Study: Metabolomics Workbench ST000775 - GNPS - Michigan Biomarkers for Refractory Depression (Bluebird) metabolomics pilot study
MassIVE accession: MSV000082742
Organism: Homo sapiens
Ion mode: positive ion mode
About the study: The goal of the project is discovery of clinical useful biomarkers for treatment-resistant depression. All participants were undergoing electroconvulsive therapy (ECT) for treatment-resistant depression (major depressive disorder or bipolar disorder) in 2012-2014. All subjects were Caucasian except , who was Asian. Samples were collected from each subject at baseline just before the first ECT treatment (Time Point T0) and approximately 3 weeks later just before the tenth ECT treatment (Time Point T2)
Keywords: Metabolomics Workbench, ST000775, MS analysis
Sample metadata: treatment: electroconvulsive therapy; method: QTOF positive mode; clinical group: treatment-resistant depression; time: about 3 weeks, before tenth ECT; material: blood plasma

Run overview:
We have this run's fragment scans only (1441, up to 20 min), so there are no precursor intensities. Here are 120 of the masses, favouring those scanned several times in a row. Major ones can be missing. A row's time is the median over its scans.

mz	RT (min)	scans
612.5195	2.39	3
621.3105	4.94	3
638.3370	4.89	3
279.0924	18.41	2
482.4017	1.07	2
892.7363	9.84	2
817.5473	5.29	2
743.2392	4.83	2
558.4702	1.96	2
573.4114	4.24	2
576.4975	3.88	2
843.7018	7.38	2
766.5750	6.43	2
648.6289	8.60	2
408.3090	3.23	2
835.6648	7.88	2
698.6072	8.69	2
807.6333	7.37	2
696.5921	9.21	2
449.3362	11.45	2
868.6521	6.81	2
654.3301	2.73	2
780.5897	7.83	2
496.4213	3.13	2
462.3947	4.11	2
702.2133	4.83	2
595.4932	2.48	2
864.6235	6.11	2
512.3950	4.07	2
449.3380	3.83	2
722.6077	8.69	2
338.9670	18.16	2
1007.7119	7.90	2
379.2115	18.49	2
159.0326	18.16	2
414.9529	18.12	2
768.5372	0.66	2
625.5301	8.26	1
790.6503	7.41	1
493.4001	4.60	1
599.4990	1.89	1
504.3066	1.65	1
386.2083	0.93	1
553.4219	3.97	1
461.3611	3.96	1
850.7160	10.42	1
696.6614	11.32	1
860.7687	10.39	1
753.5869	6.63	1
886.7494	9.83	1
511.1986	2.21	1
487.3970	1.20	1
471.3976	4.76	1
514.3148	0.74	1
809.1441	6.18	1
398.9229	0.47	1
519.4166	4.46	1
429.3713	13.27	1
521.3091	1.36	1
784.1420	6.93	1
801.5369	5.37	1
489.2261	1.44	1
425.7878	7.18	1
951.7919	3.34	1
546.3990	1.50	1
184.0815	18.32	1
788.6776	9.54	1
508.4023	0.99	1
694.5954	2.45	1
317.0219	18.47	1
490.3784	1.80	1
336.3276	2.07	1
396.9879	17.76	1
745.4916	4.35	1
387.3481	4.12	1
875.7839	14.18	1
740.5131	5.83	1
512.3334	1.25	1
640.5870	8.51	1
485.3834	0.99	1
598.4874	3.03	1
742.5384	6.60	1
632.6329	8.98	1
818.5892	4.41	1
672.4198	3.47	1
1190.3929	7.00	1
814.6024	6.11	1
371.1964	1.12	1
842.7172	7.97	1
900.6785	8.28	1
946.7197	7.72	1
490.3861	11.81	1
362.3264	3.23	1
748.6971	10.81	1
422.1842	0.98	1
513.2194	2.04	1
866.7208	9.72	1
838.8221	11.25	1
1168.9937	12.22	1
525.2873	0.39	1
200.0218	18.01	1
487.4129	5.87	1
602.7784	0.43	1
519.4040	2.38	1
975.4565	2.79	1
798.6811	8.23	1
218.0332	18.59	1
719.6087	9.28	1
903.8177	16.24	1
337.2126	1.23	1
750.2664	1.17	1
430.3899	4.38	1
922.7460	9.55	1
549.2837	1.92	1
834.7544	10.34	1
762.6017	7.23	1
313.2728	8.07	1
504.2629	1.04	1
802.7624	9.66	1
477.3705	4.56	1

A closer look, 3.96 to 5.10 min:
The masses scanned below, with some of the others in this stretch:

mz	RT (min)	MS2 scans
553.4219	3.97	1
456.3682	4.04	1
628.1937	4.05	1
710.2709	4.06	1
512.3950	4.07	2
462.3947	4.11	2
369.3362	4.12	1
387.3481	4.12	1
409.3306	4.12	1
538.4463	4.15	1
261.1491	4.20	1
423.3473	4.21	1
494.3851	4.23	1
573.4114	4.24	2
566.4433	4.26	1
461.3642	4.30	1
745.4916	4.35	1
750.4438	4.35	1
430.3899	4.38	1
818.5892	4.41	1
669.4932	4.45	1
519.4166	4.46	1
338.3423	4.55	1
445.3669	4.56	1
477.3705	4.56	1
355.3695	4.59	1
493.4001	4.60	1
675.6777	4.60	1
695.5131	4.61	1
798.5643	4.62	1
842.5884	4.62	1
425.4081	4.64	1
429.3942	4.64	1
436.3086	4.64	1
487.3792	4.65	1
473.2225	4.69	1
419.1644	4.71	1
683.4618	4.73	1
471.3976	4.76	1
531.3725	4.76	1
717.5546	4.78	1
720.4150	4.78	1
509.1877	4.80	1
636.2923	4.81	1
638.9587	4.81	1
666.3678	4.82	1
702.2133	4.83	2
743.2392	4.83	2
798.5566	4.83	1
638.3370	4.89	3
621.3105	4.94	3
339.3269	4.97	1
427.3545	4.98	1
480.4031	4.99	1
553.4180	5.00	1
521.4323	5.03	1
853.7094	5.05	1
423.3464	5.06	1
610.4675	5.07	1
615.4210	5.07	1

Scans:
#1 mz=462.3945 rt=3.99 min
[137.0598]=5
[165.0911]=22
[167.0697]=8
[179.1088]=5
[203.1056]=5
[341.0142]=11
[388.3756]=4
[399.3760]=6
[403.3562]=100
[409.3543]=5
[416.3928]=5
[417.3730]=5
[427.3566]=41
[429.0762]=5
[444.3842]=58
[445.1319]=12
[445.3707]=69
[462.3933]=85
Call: Composition C29H52NO3+; not identified further. (p = 0.98).
Annotated peaks:
  137.0598 C8H9O2+
  165.0911 C10H13O2+
  167.0697 C9H11O3+
  403.3562 C27H47O2+ (C2H5NO lost)
  417.3730 C28H49O2+ (CH3NO lost)
  427.3566 C29H47O2+ (H2O + NH3 lost)
  444.3842 C29H50NO2+ (H2O lost)
  445.3707 C29H49O3+ (NH3 lost)
  462.3933 precursor

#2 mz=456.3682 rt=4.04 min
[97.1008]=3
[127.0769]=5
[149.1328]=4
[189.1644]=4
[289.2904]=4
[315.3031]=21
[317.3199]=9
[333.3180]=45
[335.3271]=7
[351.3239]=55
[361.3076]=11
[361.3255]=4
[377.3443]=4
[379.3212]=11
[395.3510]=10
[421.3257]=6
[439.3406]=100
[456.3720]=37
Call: C26H50NO5+; most likely C26H46O5 as [M+NH4]+. No structure assigned. (p = 0.99). Likely class: Fatty Acyls.
Annotated peaks:
  189.1644 C14H21+
  289.2904 C21H37+
  317.3199 C23H41+
  333.3180 C23H41O+
  377.3443 C25H45O2+ (CH5NO3 lost)
  379.3212 C24H43O3+ (C2H7NO2 lost)
  395.3510 C25H47O3+ (CH3NO2 lost)
  439.3406 C26H47O5+ (NH3 lost)
  456.3720 precursor
Possible structures for C26H46O5 [M+NH4]+ (probability):
  CCCCCCCCCCCCCCCCCC=C1CC(CO)(COC(C)=O)OC1=O (0.46)
  something else (0.54)

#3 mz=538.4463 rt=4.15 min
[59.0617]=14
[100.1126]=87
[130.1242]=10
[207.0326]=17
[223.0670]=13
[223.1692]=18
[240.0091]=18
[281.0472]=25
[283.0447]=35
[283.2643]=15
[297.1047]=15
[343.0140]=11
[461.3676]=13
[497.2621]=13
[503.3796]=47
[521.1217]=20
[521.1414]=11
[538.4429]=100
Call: Fragments with one fitting formula: 100.1126 C6H14N+. Formula: undetermined. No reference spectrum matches.

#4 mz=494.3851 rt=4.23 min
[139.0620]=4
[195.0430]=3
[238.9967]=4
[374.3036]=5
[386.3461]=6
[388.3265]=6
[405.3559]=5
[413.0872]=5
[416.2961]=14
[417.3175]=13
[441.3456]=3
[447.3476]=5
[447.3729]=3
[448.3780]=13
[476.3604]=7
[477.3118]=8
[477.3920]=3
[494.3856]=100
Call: Formula: undetermined. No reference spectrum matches.

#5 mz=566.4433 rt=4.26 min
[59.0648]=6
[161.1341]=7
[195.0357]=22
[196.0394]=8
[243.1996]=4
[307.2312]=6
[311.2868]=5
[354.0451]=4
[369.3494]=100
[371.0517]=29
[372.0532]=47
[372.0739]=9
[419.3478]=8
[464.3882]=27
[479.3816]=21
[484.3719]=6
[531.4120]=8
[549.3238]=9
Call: Best ion formula, uncertain: C33H60NO6+. A better scan would help confirm this.

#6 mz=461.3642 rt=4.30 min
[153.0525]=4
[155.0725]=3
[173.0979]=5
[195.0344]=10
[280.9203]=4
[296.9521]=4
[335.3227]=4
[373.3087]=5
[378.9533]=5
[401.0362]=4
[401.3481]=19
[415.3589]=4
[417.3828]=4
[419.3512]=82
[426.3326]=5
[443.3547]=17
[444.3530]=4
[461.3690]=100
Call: Neutral losses: H2O to 443.3547. Formula candidates: C29H49O4+, score 0.79. Assuming C29H49O4+: fragment formulas: 443.3547 C29H47O3+, 419.3512 C27H47O3+, 415.3589 C28H47O2+, 373.3087 C25H41O2+. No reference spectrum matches.

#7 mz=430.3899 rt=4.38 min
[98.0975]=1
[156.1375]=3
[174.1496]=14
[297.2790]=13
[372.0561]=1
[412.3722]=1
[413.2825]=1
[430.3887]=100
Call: C25H52NO4+; most likely C25H51NO4 as [M+H]+. No structure assigned. (p = 0.98). Likely class: Fatty Acyls.
Annotated peaks:
  98.0975 C6H12N+
  174.1496 C9H20NO2+
  297.2790 C19H37O2+
  430.3887 precursor
Possible structures for C25H51NO4 [M+H]+ (probability):
  CCCCCCCCCCCCCCCC(=O)OC(C)CN(CC(C)O)CC(C)O (in silico) (0.17)
  something else (0.83)

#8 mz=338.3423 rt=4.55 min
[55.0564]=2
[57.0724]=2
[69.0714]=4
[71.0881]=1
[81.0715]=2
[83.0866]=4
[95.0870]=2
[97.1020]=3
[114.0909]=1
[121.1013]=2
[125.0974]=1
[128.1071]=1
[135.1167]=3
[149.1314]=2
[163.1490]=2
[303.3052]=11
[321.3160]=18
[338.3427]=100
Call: Composition C22H44NO+; not identified further. (p = 1.00). Likely class: Fatty Acyls.
Annotated peaks:
  83.0866 C6H11+
  97.1020 C7H13+
  114.0909 C6H12NO+
  121.1013 C9H13+
  125.0974 C8H13O+
  128.1071 C7H14NO+
  135.1167 C10H15+
  163.1490 C12H19+
  303.3052 C22H39+ (H2O + NH3 lost)
  321.3160 C22H41O+ (NH3 lost)
  338.3427 precursor

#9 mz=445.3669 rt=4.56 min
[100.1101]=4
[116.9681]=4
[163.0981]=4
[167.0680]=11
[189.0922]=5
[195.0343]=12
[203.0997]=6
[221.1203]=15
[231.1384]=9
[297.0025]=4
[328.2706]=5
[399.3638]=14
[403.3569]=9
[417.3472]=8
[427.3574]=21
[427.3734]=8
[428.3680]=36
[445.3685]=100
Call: Composition C29H49O3+; not identified further. (p = 0.95).
Annotated peaks:
  189.0922 C12H13O2+
  231.1384 C15H19O2+
  399.3638 C28H47O+ (CH2O2 lost)
  403.3569 C27H47O2+ (C2H2O lost)
  427.3574 C29H47O2+ (H2O lost)
  428.3680 C29H48O2+•
  445.3685 precursor

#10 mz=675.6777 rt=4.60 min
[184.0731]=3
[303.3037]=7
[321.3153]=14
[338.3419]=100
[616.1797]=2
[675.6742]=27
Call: Composition C44H87N2O2+; not identified further. (p = 0.98). Likely class: Fatty Acyls.
Annotated peaks:
  303.3037 C22H39+
  321.3153 C22H41O+
  338.3419 C22H44NO+
  675.6742 precursor

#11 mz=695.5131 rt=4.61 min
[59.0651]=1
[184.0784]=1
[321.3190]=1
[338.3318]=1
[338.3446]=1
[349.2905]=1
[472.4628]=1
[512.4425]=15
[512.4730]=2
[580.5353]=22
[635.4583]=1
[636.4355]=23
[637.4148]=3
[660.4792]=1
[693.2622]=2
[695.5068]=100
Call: [M+Na]+ of SM 32:2;O2, C37H73N2O6P. (p = 0.94).
Annotated peaks:
  338.3446 C22H44NO+
  636.4355 C34H64NNaO6P+ (C3H9N lost)
  695.5068 precursor

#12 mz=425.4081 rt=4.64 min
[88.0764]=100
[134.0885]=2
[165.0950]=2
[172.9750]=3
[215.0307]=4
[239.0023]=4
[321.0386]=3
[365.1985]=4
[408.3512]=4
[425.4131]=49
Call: Fragments with one fitting formula: 88.0764 C4H10NO+. Formula candidates: C26H53N2O2+, score 0.24. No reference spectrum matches.

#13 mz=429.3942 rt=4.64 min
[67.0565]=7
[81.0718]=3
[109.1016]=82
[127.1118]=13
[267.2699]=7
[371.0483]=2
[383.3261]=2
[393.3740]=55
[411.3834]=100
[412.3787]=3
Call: C26H53O4+; most likely C26H52O4 as [M+H]+. No structure assigned. (p = 1.00).
Annotated peaks:
  109.1016 C8H13+
  127.1118 C8H15O+
  267.2699 C18H35O+
  393.3740 C26H49O2+ (2 H2O lost)
  411.3834 C26H51O3+ (H2O lost)

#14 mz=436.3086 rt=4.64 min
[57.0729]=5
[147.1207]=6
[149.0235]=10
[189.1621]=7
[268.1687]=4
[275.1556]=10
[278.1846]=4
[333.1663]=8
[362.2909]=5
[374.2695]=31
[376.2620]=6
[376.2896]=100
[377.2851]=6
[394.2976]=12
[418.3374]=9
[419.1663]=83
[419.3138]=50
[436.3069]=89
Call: Neutral losses: C2H2O to 394.2976, C2H4O2 to 376.2896. Formula: undetermined. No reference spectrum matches.

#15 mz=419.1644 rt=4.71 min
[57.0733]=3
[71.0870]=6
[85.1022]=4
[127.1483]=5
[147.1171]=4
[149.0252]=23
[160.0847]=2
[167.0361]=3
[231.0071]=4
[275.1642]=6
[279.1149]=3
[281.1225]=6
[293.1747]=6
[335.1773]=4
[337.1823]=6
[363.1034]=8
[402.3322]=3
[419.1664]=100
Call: Neutral losses: C4H8 to 363.1034. Fragments with one fitting formula: 147.1171 C11H15+, 127.1483 C9H19+, 85.1022 C6H13+. Formula: undetermined. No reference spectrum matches.

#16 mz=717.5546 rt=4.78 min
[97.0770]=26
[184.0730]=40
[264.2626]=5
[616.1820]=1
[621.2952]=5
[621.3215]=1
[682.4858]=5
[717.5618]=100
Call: Fragments with one fitting formula: 97.0770 C5H9N2+. Formula candidates: C39H78N2O7P+, score 0.17. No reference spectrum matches.

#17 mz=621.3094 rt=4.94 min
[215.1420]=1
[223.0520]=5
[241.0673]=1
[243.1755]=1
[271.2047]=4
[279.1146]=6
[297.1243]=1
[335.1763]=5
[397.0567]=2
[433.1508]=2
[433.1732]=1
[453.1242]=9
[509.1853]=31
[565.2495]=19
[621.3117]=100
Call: C33H51O7P2+; most likely C33H50O7P2 as [M+H]+. No structure assigned. (p = 0.93).
Annotated peaks:
  223.0520 C11H12O3P+
  271.2047 C19H27O+
  453.1242 C21H27O7P2+
  509.1853 C25H35O7P2+
  565.2495 C29H43O7P2+ (C4H8 lost)
  621.3117 precursor

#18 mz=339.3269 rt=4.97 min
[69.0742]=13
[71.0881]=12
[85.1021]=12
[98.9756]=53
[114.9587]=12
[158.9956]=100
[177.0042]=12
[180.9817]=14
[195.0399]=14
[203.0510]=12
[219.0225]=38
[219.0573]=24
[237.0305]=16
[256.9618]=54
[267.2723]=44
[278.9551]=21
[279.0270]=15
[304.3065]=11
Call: Fragments with one fitting formula: 85.1021 C6H13+. Formula: undetermined. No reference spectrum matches.

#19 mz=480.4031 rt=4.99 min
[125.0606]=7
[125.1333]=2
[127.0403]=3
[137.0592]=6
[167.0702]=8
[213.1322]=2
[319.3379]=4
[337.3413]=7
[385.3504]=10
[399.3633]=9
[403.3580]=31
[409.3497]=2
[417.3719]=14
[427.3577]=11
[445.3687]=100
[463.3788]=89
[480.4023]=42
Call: Composition C29H54NO4+; not identified further. (p = 0.99).
Annotated peaks:
  125.0606 C7H9O2+
  137.0592 C8H9O2+
  167.0702 C9H11O3+
  399.3633 C28H47O+
  403.3580 C27H47O2+ (C2H7NO2 lost)
  417.3719 C28H49O2+ (CH5NO2 lost)
  427.3577 C29H47O2+ (2 H2O + NH3 lost)
  445.3687 C29H49O3+ (H2O + NH3 lost)
  463.3788 C29H51O4+ (NH3 lost)
  480.4023 precursor

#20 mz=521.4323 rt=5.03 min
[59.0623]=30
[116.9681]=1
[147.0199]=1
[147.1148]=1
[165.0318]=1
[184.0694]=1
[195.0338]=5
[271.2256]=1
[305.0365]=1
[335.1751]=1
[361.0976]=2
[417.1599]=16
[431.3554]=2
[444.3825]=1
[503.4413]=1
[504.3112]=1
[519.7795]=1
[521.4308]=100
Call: Best ion formula, uncertain: C31H57N2O4+. This ion alone may not settle the call.

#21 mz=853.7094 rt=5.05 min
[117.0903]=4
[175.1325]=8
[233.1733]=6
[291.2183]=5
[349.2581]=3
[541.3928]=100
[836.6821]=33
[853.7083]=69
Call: Best ion formula, uncertain: C58H93O4+. This ion alone may not settle the call.

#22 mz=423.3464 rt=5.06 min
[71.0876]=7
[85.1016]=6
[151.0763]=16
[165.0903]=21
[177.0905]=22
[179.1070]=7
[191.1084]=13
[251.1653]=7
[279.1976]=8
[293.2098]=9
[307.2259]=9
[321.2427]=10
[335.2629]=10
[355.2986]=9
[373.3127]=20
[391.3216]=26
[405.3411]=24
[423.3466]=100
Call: Best ion formula, uncertain: C26H47O4+. (p = 0.69).
Annotated peaks:
  85.1016 C6H13+
  151.0763 C9H11O2+
  177.0905 C11H13O2+
  179.1070 C11H15O2+
  191.1084 C12H15O2+
  251.1653 C15H23O3+
  279.1976 C17H27O3+
  307.2259 C19H31O3+
  321.2427 C20H33O3+
  355.2986 C25H39O+
  373.3127 C25H41O2+
  391.3216 C25H43O3+ (CH4O lost)
  423.3466 precursor

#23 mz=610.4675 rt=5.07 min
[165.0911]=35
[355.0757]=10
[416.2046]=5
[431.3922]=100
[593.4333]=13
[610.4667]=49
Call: [M+NH4]+ of C35H60O7; a weak lead is Cc1c(C)c2c(c(C)c1OC1OC(CO)C(O)C(O)C1O)CCC(C)(CCCC(C)CCCC(C)CCCC(C)C)O2 or something close to it. (p = 0.68). Likely class: Prenol lipids.
Annotated peaks:
  165.0911 C10H13O2+
  431.3922 C29H51O2+
  610.4667 precursor

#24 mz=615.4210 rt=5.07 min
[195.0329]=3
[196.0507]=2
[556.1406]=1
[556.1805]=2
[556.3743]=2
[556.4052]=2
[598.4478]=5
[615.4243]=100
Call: Appears at about the same time as scan 23, and the two masses fit one molecule, C35H60O7, as [M+NH4]+ there and [M+Na]+ here. The ion is then C35H60NaO7+.

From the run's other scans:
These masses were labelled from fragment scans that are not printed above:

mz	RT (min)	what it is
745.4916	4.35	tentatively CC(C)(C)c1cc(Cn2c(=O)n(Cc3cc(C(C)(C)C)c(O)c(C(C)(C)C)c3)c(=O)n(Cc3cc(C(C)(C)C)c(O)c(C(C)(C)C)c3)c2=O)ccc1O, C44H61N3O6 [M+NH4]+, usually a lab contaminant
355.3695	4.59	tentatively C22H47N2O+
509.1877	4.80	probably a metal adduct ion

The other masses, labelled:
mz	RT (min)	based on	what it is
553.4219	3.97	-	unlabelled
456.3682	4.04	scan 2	probably C26H46O5 [M+NH4]+
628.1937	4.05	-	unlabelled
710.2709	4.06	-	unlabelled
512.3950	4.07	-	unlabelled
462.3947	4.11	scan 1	C29H52NO3+
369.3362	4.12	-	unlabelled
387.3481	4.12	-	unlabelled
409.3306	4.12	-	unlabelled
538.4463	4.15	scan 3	unlabelled
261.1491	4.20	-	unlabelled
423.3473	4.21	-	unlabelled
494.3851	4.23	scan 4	unlabelled
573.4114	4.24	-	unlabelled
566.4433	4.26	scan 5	tentatively C33H60NO6+
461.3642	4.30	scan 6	unlabelled
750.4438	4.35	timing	probably [M+Na]+ of the molecule that gives 745.4916 (C44H61N3O6), usually a lab contaminant
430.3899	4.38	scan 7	probably C25H51NO4 [M+H]+
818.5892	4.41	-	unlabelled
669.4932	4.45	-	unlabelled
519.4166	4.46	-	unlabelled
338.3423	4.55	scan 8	C22H44NO+
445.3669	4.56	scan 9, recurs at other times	C29H49O3+ (perhaps background, or a peak's tail)
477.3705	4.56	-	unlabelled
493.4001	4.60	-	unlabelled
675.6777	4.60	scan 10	C44H87N2O2+
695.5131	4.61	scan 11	SM 32:2;O2, C37H73N2O6P [M+Na]+
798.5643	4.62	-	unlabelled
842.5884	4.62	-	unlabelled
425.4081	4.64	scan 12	unlabelled
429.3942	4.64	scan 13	probably C26H52O4 [M+H]+
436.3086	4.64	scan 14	unlabelled
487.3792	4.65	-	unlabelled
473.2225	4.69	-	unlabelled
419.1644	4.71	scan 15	unlabelled
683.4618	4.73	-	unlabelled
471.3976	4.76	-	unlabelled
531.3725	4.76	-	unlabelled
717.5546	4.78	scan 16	unlabelled
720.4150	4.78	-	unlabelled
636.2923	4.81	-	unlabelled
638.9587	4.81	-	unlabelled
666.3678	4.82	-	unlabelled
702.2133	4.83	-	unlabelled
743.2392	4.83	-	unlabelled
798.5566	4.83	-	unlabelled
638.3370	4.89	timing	probably [M+NH4]+ of the molecule that gives 621.3105 (C33H50O7P2)
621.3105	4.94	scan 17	probably C33H50O7P2 [M+H]+
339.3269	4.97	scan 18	unlabelled
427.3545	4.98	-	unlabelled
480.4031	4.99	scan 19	C29H54NO4+
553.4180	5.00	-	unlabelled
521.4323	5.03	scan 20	tentatively C31H57N2O4+
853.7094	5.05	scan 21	tentatively C58H93O4+
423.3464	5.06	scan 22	tentatively C26H47O4+
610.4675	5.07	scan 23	tentatively Cc1c(C)c2c(c(C)c1OC1OC(CO)C(O)C(O)C1O)CCC(C)(CCCC(C)CCCC(C)CCCC(C)C)O2 or an isomer, C35H60O7 [M+NH4]+
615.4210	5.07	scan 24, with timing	probably [M+Na]+ of the molecule that gives 610.4675 (C35H60O7)

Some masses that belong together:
- At 4.35 min, 2 masses probably come from one molecule, tentatively CC(C)(C)c1cc(Cn2c(=O)n(Cc3cc(C(C)(C)C)c(O)c(C(C)(C)C)c3)c(=O)n(Cc3cc(C(C)(C)C)c(O)c(C(C)(C)C)c3)c2=O)ccc1O (C44H61N3O6), usually a lab contaminant: 745.4916 [M+NH4]+ and 750.4438 [M+Na]+.
- At 4.94 min, 2 masses probably come from one molecule, C33H50O7P2: 621.3105 [M+H]+ and 638.3370 [M+NH4]+.
- At 5.07 min, 2 masses probably come from one molecule, tentatively Cc1c(C)c2c(c(C)c1OC1OC(CO)C(O)C(O)C1O)CCC(C)(CCCC(C)CCCC(C)CCCC(C)C)O2 or an isomer (C35H60O7): 610.4675 [M+NH4]+ and 615.4210 [M+Na]+.